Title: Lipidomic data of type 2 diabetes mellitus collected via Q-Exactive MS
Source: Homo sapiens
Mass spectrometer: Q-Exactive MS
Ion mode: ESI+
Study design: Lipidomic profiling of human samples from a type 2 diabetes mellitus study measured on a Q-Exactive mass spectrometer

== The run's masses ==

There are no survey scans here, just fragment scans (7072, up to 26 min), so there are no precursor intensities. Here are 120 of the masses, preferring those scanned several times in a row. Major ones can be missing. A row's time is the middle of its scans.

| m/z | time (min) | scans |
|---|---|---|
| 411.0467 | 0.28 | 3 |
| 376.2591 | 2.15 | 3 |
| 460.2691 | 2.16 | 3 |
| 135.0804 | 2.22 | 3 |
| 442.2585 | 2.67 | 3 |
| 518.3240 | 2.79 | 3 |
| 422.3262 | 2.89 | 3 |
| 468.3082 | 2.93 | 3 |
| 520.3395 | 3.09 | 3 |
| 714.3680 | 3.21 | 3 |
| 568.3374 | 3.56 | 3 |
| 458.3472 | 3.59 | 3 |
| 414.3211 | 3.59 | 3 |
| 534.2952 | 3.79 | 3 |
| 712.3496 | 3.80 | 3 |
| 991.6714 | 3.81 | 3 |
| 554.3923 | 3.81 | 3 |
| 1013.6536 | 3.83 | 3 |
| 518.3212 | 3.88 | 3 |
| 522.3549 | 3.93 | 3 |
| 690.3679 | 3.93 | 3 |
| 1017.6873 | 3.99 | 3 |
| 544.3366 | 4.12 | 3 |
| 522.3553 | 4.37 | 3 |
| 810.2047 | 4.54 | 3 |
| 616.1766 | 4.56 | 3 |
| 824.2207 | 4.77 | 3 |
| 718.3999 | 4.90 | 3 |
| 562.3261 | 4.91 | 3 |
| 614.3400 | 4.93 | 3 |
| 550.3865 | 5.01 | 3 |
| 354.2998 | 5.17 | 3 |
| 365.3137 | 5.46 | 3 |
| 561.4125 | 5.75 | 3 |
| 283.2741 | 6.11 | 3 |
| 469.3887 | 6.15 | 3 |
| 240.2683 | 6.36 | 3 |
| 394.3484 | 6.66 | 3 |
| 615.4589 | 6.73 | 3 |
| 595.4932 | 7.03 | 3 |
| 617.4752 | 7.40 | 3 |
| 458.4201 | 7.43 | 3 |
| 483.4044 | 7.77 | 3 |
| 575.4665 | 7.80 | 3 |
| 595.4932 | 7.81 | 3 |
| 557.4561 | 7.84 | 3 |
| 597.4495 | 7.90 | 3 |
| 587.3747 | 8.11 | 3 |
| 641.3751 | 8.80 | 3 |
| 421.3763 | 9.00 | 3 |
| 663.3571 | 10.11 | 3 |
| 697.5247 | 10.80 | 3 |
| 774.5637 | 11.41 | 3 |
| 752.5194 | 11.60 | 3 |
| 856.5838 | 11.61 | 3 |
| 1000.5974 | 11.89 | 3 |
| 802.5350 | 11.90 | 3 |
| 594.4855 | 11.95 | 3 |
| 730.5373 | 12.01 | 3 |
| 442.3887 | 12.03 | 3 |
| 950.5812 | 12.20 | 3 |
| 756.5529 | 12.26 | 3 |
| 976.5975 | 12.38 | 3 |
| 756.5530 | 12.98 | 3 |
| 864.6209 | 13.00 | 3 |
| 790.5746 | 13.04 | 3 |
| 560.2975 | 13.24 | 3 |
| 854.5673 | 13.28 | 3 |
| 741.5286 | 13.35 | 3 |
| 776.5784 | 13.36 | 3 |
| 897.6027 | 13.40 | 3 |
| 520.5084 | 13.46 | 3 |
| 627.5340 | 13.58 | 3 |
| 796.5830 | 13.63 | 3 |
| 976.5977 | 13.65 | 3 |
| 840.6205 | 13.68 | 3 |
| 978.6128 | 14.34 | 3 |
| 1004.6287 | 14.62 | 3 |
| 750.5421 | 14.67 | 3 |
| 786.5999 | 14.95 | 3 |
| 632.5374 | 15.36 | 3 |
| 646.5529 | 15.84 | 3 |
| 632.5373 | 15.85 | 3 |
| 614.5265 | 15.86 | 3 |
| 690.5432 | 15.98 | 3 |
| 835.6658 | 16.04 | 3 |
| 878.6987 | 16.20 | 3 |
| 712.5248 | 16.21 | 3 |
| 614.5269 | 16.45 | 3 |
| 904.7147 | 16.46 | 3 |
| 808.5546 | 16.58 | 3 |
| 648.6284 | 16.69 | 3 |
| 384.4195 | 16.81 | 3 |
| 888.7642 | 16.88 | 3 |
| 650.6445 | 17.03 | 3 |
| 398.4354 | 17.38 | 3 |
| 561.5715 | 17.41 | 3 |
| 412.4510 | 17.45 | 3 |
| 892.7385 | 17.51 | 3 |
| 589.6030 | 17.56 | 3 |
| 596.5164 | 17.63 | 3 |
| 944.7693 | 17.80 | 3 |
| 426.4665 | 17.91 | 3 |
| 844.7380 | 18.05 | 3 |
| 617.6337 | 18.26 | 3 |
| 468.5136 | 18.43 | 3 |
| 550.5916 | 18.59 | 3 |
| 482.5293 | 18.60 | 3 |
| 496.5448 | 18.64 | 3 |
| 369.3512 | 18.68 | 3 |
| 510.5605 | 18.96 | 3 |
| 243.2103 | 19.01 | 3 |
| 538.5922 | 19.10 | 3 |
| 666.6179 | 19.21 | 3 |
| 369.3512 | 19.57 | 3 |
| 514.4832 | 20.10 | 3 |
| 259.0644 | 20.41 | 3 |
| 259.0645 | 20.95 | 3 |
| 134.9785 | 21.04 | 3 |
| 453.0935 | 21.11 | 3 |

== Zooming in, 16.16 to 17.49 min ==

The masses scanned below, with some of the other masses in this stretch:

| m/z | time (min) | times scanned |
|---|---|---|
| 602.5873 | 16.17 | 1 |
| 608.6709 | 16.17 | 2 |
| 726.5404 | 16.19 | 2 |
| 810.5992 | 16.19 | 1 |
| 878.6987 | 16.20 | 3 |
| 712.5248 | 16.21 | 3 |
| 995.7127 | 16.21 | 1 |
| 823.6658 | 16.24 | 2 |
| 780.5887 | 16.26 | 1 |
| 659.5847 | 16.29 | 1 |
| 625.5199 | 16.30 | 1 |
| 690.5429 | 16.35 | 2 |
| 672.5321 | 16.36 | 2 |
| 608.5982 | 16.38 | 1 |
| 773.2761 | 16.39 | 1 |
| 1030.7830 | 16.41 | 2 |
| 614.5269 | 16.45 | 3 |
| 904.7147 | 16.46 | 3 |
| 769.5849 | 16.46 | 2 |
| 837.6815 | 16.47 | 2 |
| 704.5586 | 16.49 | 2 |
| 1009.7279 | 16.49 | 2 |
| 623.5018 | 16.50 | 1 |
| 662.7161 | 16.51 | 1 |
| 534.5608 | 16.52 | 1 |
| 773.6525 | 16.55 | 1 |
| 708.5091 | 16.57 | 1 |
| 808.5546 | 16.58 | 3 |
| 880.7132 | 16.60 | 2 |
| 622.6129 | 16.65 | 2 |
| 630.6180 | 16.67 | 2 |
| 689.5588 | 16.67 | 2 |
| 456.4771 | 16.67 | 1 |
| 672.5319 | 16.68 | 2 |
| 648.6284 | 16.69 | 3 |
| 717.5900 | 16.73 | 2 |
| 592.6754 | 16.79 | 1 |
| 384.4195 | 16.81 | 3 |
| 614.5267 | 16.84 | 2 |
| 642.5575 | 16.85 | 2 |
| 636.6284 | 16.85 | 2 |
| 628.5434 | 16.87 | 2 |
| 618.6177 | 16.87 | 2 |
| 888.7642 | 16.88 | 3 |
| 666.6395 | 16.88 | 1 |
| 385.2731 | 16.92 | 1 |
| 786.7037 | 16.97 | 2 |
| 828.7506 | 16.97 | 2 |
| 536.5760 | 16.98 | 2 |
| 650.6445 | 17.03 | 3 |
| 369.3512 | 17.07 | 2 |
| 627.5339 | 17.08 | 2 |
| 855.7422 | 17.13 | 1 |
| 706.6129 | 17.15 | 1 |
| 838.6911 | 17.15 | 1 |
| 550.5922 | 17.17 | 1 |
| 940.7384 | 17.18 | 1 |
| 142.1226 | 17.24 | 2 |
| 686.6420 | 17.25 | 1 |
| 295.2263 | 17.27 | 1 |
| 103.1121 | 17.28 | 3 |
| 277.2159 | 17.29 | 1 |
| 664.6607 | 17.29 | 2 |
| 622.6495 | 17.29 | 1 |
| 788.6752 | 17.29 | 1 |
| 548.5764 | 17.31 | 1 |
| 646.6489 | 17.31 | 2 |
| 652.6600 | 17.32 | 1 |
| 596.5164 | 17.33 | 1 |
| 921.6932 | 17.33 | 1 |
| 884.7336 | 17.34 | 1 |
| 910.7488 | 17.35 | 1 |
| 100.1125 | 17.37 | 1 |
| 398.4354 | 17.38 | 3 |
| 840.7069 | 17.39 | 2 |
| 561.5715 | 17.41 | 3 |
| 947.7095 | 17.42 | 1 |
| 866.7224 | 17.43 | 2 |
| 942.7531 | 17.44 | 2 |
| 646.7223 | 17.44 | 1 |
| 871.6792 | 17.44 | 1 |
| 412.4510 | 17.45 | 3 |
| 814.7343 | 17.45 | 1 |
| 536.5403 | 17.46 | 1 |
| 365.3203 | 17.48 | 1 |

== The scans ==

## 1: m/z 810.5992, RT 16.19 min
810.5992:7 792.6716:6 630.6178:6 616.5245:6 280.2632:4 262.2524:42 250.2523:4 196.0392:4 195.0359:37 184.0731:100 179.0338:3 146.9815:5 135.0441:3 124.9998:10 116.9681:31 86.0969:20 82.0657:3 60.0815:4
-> Assigned product ions: 184.0731 C5H15NO4P+, 124.9998 C2H6O4P+, 86.0969 C5H12N+. [M+H]+ of PC 38:4, C46H84NO8P. (p = 0.91)

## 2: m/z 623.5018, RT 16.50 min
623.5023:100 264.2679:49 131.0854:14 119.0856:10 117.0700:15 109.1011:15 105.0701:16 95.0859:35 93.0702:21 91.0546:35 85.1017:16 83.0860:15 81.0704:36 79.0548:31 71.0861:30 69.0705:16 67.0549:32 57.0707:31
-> Assigned ions: 95.0859 C7H11+, 91.0546 C7H7+, 81.0704 C6H9+. Ion formula C41H67O4+; adduct and structure open. (p = 0.98) Class: Glycerolipids.

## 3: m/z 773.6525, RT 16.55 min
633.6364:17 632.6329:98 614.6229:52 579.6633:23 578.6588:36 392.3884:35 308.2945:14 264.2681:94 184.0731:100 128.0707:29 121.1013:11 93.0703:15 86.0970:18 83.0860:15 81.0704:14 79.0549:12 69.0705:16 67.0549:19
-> Peaks explained: 614.6229 C42H80NO+, 392.3884 C26H50NO+, 184.0731 C5H15NO4P+, 128.0707 C6H10NO2+, 86.0970 C5H12N+, 67.0549 C5H7+. Ion formula C44H90N2O6P+; adduct and structure open. (p = 0.99)

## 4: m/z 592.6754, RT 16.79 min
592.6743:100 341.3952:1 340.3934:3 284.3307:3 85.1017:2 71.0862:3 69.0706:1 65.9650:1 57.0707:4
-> Assigned ions: 85.1017 C6H13+, 71.0862 C5H11+, 69.0706 C5H9+, 57.0707 C4H9+. Ion formula C41H86N+; adduct and structure open. (p = 0.97)

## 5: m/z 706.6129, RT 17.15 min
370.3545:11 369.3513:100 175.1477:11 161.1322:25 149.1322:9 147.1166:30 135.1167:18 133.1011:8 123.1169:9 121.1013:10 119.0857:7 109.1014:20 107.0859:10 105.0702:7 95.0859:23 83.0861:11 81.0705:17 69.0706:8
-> Fragment formulas: 369.3513 C27H45+, 161.1322 C12H17+, 147.1166 C11H15+, 135.1167 C10H15+, 109.1014 C8H13+, 95.0859 C7H11+. [M+NH4]+ of CE 20:4;O, C47H76O3. (p = 0.93)

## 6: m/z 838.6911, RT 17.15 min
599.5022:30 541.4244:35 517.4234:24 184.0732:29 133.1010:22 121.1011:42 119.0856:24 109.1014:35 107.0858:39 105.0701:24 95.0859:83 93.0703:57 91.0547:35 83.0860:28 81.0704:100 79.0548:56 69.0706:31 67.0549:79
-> [M+NH4]+ of TG 50:7, C53H88O6 (rule-based lipid annotation). Sum composition; the individual chains are not resolved.

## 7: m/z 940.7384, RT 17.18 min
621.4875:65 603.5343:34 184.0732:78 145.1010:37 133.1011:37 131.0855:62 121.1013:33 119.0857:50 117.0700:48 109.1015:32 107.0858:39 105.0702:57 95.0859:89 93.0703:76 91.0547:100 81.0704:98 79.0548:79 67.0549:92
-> Assigned ions: 95.0859 C7H11+, 91.0547 C7H7+, 81.0704 C6H9+, 67.0549 C5H7+. Formula only (level 4): ion C61H98NO6+; adduct uncertain.

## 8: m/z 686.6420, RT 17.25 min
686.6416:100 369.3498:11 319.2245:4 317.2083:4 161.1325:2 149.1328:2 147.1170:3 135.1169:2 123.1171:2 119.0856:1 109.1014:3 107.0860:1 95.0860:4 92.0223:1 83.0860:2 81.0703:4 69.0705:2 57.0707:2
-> Likely the lipid Cer 43:1;O2 (C43H85NO3, [M+Na]+). Another ion of the same compound would help confirm this. (p = 0.86)

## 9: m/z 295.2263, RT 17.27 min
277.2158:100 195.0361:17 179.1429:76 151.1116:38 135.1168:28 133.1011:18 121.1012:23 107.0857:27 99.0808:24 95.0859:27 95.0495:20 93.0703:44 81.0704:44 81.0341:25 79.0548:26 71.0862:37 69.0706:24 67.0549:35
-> Fragments: 179.1429 C12H19O+, 151.1116 C10H15O+, 93.0703 C7H9+, 81.0704 C6H9+. C18H31O3+; most likely C18H30O3 as [M+H]+. No structure assigned. (p = 0.90)

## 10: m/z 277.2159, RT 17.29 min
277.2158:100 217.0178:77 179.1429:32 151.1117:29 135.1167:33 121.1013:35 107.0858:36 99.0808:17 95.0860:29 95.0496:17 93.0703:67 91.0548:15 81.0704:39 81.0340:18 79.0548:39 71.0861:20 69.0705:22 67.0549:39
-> Comes out with scan 9, and together they fit one molecule, C18H30O3, as [M+H]+ there and [M+H-H2O]+ here. The ion is then C18H29O2+.

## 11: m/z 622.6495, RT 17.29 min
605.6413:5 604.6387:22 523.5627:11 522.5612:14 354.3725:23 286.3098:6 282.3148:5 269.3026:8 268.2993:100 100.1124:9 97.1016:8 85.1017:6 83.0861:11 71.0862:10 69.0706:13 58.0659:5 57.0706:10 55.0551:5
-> Fragments: 604.6387 C41H82NO+, 522.5612 C35H72NO+, 83.0861 C6H11+, 71.0862 C5H11+, 69.0706 C5H9+, 57.0706 C4H9+. C41H84NO2+; most likely C41H83NO2 as [M+H]+. No structure assigned.

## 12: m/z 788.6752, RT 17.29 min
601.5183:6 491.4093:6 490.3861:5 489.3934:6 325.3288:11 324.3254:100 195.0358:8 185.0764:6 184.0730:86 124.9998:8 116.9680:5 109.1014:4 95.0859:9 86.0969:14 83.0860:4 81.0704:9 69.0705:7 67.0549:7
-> By mass alone: 95.0859 C7H11+, 86.0969 C5H12N+, 81.0704 C6H9+, 69.0705 C5H9+, 67.0549 C5H7+.

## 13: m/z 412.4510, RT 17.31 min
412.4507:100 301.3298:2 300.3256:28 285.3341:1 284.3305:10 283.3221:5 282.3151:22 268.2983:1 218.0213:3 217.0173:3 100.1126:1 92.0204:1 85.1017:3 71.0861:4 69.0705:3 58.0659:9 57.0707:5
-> Fragment formulas: 71.0861 C5H11+, 58.0659 C3H8N+, 57.0707 C4H9+. C27H58NO+; most likely C27H58NO as [M]+. No structure assigned.

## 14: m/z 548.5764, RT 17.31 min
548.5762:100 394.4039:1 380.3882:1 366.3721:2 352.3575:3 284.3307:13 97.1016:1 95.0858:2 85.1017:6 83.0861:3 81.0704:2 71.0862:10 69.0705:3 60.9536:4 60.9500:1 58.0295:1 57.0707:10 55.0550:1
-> Fragments: 85.1017 C6H13+, 71.0862 C5H11+, 69.0705 C5H9+, 57.0707 C4H9+. C37H74NO+; most likely C37H73NO as [M+H]+. No structure assigned. (p = 0.88). Class: Fatty Acyls.
Ranked candidates for C37H73NO [M+H]+: 0.07 CCCCCCCCC=CCCCCCCCC(=O)N(C)CCCCCCCCCCCCCCCCCC (in silico) | 0.05 CCCCCCCCC=CCCCCCCCC(=O)NCCCCCCCCCCCCCCCCCCC (in silico) | 0.88 none of these

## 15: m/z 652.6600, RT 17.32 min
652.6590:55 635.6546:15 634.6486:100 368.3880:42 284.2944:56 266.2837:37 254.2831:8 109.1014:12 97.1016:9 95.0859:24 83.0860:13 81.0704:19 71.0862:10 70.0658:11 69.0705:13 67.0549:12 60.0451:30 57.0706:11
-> Assigned product ions: 95.0859 C7H11+, 60.0451 C2H6NO+. Likely the lipid Cer 42:0;O2 (C42H85NO3, [M+H]+).

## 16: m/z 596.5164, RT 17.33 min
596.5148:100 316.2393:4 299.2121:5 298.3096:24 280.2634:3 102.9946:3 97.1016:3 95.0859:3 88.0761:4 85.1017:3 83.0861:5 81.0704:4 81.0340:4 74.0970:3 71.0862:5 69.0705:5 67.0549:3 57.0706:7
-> By mass alone: 88.0761 C4H10NO+, 83.0861 C6H11+, 81.0340 C5H5O+, 71.0862 C5H11+, 69.0705 C5H9+.

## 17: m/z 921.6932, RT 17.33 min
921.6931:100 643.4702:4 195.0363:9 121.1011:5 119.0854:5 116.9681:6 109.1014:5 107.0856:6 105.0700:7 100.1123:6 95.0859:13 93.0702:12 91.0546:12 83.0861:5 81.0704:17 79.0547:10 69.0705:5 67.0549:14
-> Ion formula probably C59H94NaO6+.

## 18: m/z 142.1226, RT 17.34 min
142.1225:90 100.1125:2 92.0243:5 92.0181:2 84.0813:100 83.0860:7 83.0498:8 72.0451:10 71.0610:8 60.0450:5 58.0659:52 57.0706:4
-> C8H16NO+; most likely C8H15NO as [M+H]+. No structure assigned. (p = 0.71)

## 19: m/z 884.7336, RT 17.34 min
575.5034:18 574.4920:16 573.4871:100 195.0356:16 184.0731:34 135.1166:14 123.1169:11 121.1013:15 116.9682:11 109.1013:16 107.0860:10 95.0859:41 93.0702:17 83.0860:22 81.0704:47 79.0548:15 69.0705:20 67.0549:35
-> By mass alone: 95.0859 C7H11+, 83.0860 C6H11+, 81.0704 C6H9+, 69.0705 C5H9+, 67.0549 C5H7+.

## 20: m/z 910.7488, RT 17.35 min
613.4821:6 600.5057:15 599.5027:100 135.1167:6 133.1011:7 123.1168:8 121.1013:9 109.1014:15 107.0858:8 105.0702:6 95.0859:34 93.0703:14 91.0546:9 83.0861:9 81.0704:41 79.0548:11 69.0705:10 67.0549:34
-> Assigned product ions: 109.1014 C8H13+, 95.0859 C7H11+, 81.0704 C6H9+, 67.0549 C5H7+. Ion formula C57H100NO7+; adduct and structure open. (p = 0.90)

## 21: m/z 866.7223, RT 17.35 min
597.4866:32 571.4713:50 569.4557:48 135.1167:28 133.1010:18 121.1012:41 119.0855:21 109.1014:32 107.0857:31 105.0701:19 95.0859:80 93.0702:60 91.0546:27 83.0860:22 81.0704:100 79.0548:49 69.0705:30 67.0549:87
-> Assigned ions: 81.0704 C6H9+, 67.0549 C5H7+. Lipid: TG 52:7 (C55H92O6, [M+NH4]+).

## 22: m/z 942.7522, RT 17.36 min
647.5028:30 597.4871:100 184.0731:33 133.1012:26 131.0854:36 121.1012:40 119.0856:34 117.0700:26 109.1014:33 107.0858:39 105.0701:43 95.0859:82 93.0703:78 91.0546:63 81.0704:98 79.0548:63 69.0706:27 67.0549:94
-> Assigned product ions: 95.0859 C7H11+, 93.0703 C7H9+, 81.0704 C6H9+, 67.0549 C5H7+. Lipid: TG 58:11 (C61H96O6, [M+NH4]+).

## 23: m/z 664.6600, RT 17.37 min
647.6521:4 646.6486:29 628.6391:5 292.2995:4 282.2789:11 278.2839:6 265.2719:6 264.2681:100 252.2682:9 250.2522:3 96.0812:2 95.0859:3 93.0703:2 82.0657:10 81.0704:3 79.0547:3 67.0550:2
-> Elutes with scan 8, and together they fit one molecule, C43H85NO3, as [M+Na]+ there and [M+H]+ here. Assigned ions: 628.6391 C43H82NO+, 282.2789 C18H36NO+, 278.2839 C19H36N+, 82.0657 C5H8N+. Level 3: Cer 18:1;O2/25:0 | C43H85NO3 | [M+H]+.

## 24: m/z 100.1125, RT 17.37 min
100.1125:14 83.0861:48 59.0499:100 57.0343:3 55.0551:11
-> Fragments: 83.0861 C6H11+, 55.0551 C4H7+. Ion formula C6H14N+; adduct and structure open. Some main peaks are unassigned, so the spectrum may be mixed.

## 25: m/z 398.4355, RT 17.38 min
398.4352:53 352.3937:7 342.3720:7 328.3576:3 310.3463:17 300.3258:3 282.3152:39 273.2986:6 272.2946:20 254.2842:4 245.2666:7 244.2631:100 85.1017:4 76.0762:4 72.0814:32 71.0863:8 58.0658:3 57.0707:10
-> Assigned product ions: 282.3152 C19H40N+, 272.2946 C17H38NO+, 72.0814 C4H10N+, 57.0707 C4H9+. Ion formula C26H56NO+; adduct and structure open.

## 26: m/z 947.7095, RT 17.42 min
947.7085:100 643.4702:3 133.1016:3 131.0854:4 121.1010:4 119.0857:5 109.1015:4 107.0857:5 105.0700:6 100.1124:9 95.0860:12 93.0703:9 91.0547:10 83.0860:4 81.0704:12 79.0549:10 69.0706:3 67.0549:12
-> Appears at about the same time as scan 22, and the two masses fit one molecule, C61H96O6, as [M+NH4]+ there and [M+Na]+ here. The ion is then C61H96NaO6+.

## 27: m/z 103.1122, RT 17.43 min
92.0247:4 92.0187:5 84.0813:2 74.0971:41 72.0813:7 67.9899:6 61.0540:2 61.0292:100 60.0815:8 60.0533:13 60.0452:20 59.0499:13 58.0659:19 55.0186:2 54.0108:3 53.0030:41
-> By mass alone: 74.0971 C4H12N+, 72.0813 C4H10N+.

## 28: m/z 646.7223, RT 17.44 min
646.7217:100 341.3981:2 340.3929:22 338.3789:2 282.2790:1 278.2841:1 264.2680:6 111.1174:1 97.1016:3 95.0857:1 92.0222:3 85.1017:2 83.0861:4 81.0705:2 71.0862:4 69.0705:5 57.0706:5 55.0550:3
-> By mass alone: 97.1016 C7H13+, 85.1017 C6H13+, 83.0861 C6H11+, 71.0862 C5H11+, 69.0705 C5H9+.

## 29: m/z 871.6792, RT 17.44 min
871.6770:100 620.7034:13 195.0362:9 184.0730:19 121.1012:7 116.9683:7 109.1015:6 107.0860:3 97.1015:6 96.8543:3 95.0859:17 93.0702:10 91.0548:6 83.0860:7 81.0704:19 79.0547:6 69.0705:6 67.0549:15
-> Elutes with scan 21, and the two masses fit one molecule, C55H92O6, as [M+NH4]+ there and [M+Na]+ here. Without that clue: By mass alone: 95.0859 C7H11+, 93.0702 C7H9+, 83.0860 C6H11+, 81.0704 C6H9+, 67.0549 C5H7+.

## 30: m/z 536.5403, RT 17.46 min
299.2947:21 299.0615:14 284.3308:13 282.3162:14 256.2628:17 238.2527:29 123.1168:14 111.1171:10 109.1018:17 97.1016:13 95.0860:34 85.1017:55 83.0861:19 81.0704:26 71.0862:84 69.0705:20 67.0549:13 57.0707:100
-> Ion formula probably C35H70NO2+. (p = 0.54)

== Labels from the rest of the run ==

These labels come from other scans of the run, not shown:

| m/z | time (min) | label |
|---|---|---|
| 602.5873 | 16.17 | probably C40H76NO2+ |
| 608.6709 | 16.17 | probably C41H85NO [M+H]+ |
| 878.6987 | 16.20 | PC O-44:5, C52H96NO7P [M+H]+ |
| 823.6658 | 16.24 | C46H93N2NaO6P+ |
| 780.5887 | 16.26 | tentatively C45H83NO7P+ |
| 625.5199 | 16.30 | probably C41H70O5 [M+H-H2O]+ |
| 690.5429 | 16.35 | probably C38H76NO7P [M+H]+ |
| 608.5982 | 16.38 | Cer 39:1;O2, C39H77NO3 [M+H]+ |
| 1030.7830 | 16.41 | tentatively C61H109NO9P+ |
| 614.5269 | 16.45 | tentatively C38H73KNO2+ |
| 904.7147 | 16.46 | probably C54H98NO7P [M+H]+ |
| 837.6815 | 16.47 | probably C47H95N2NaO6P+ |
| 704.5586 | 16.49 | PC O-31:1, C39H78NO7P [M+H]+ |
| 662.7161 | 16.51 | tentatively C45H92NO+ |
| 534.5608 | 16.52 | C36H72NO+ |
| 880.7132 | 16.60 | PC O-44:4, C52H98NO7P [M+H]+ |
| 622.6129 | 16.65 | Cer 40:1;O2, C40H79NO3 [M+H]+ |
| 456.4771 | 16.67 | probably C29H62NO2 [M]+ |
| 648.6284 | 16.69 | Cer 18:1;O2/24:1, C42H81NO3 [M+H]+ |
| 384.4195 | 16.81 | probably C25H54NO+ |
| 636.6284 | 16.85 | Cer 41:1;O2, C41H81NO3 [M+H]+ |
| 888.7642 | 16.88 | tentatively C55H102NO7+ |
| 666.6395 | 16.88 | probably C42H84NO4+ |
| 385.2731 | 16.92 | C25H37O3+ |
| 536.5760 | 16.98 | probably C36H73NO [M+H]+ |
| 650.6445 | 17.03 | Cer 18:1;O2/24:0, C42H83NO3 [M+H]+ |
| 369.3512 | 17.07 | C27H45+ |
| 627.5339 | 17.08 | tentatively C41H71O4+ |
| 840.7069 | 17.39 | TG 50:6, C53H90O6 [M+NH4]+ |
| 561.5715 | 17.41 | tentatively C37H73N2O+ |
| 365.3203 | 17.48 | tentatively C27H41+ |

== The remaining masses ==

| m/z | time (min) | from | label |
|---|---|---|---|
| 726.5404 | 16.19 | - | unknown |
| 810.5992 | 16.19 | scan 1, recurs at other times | PC 38:4, C46H84NO8P [M+H]+ (perhaps background, or a peak's tail) |
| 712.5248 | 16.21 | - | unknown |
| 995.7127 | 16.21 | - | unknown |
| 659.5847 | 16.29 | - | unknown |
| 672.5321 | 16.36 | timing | probably [M+H-H2O]+ of the molecule that gives 690.5429 (C38H76NO7P) |
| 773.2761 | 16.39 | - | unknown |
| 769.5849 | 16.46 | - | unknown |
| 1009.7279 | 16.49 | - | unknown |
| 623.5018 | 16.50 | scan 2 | C41H67O4+ |
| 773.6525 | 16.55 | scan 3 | C44H90N2O6P+ |
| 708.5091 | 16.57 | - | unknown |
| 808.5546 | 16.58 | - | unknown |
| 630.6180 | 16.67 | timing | probably [M+H-H2O]+ of the molecule that gives 648.6284 (Cer 18:1;O2/24:1) |
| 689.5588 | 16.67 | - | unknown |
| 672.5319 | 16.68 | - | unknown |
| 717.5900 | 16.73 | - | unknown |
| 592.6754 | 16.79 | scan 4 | C41H86N+ |
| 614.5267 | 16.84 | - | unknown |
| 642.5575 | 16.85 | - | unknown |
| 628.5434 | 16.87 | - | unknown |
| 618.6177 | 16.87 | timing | probably [M+H-H2O]+ of the molecule that gives 636.6284 (Cer 41:1;O2) |
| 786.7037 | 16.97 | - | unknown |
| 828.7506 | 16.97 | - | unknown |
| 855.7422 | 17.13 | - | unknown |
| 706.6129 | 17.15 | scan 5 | CE 20:4;O, C47H76O3 [M+NH4]+ |
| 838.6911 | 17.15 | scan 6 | TG 50:7, C53H88O6 [M+NH4]+ |
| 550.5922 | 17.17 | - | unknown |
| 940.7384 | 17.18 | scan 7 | C61H98NO6+ |
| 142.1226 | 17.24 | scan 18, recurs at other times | probably C8H15NO [M+H]+ (perhaps background, or a peak's tail) |
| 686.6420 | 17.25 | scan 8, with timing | probably [M+Na]+ of the molecule that gives 664.6607 (Cer 18:1;O2/25:0) |
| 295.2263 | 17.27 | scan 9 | probably C18H30O3 [M+H]+ |
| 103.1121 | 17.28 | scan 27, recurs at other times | unknown (perhaps background, or a peak's tail) |
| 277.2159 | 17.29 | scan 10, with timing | probably [M+H-H2O]+ of the molecule that gives 295.2263 (C18H30O3) |
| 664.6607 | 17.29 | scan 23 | Cer 18:1;O2/25:0, C43H85NO3 [M+H]+ |
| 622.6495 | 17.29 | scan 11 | probably C41H83NO2 [M+H]+ |
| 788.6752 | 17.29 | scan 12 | unknown |
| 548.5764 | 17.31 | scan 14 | probably C37H73NO [M+H]+ |
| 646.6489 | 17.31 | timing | probably [M+H-H2O]+ of the molecule that gives 664.6607 (Cer 18:1;O2/25:0) |
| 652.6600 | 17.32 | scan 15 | likely Cer 42:0;O2, C42H85NO3 [M+H]+ |
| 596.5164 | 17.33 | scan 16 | unknown |
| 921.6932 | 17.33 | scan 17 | tentatively C59H94NaO6+ |
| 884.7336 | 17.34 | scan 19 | unknown |
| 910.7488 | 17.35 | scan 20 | C57H100NO7+ |
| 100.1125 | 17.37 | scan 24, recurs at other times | probably C6H14N+ (the spectrum may be mixed) (perhaps background, or a peak's tail) |
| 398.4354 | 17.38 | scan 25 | probably C26H56NO+ |
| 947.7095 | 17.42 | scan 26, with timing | probably [M+Na]+ of the molecule that gives 942.7531 (TG 58:11) |
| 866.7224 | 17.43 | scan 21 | TG 52:7, C55H92O6 [M+NH4]+ |
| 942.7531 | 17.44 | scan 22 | TG 58:11, C61H96O6 [M+NH4]+ |
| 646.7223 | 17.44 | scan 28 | unknown |
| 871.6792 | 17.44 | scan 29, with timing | probably [M+Na]+ of the molecule that gives 866.7224 (TG 52:7) |
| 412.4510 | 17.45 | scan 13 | probably C27H58NO [M]+ |
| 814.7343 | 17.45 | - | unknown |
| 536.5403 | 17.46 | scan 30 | tentatively C35H70NO2+ |

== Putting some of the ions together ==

- At 16.35 min, 2 masses probably come from one molecule, C38H76NO7P: 690.5429 [M+H]+ and 672.5321 [M+H-H2O]+.
- At 16.69 min, 2 masses probably come from one molecule, Cer 18:1;O2/24:1 (C42H81NO3): 648.6284 [M+H]+ and 630.6180 [M+H-H2O]+.
- At 16.85 min, 2 masses probably come from one molecule, Cer 41:1;O2 (C41H81NO3): 636.6284 [M+H]+ and 618.6177 [M+H-H2O]+.
- At 17.27 min, 2 masses probably come from one molecule, C18H30O3: 295.2263 [M+H]+ and 277.2159 [M+H-H2O]+.
- At 17.29 min, 3 masses probably come from one molecule, Cer 18:1;O2/25:0 (C43H85NO3): 664.6607 [M+H]+, 686.6420 [M+Na]+ and 646.6489 [M+H-H2O]+.
- At 17.43 min, 2 masses probably come from one molecule, TG 52:7 (C55H92O6): 866.7224 [M+NH4]+ and 871.6792 [M+Na]+.
- At 17.44 min, 2 masses probably come from one molecule, TG 58:11 (C61H96O6): 942.7531 [M+NH4]+ and 947.7095 [M+Na]+.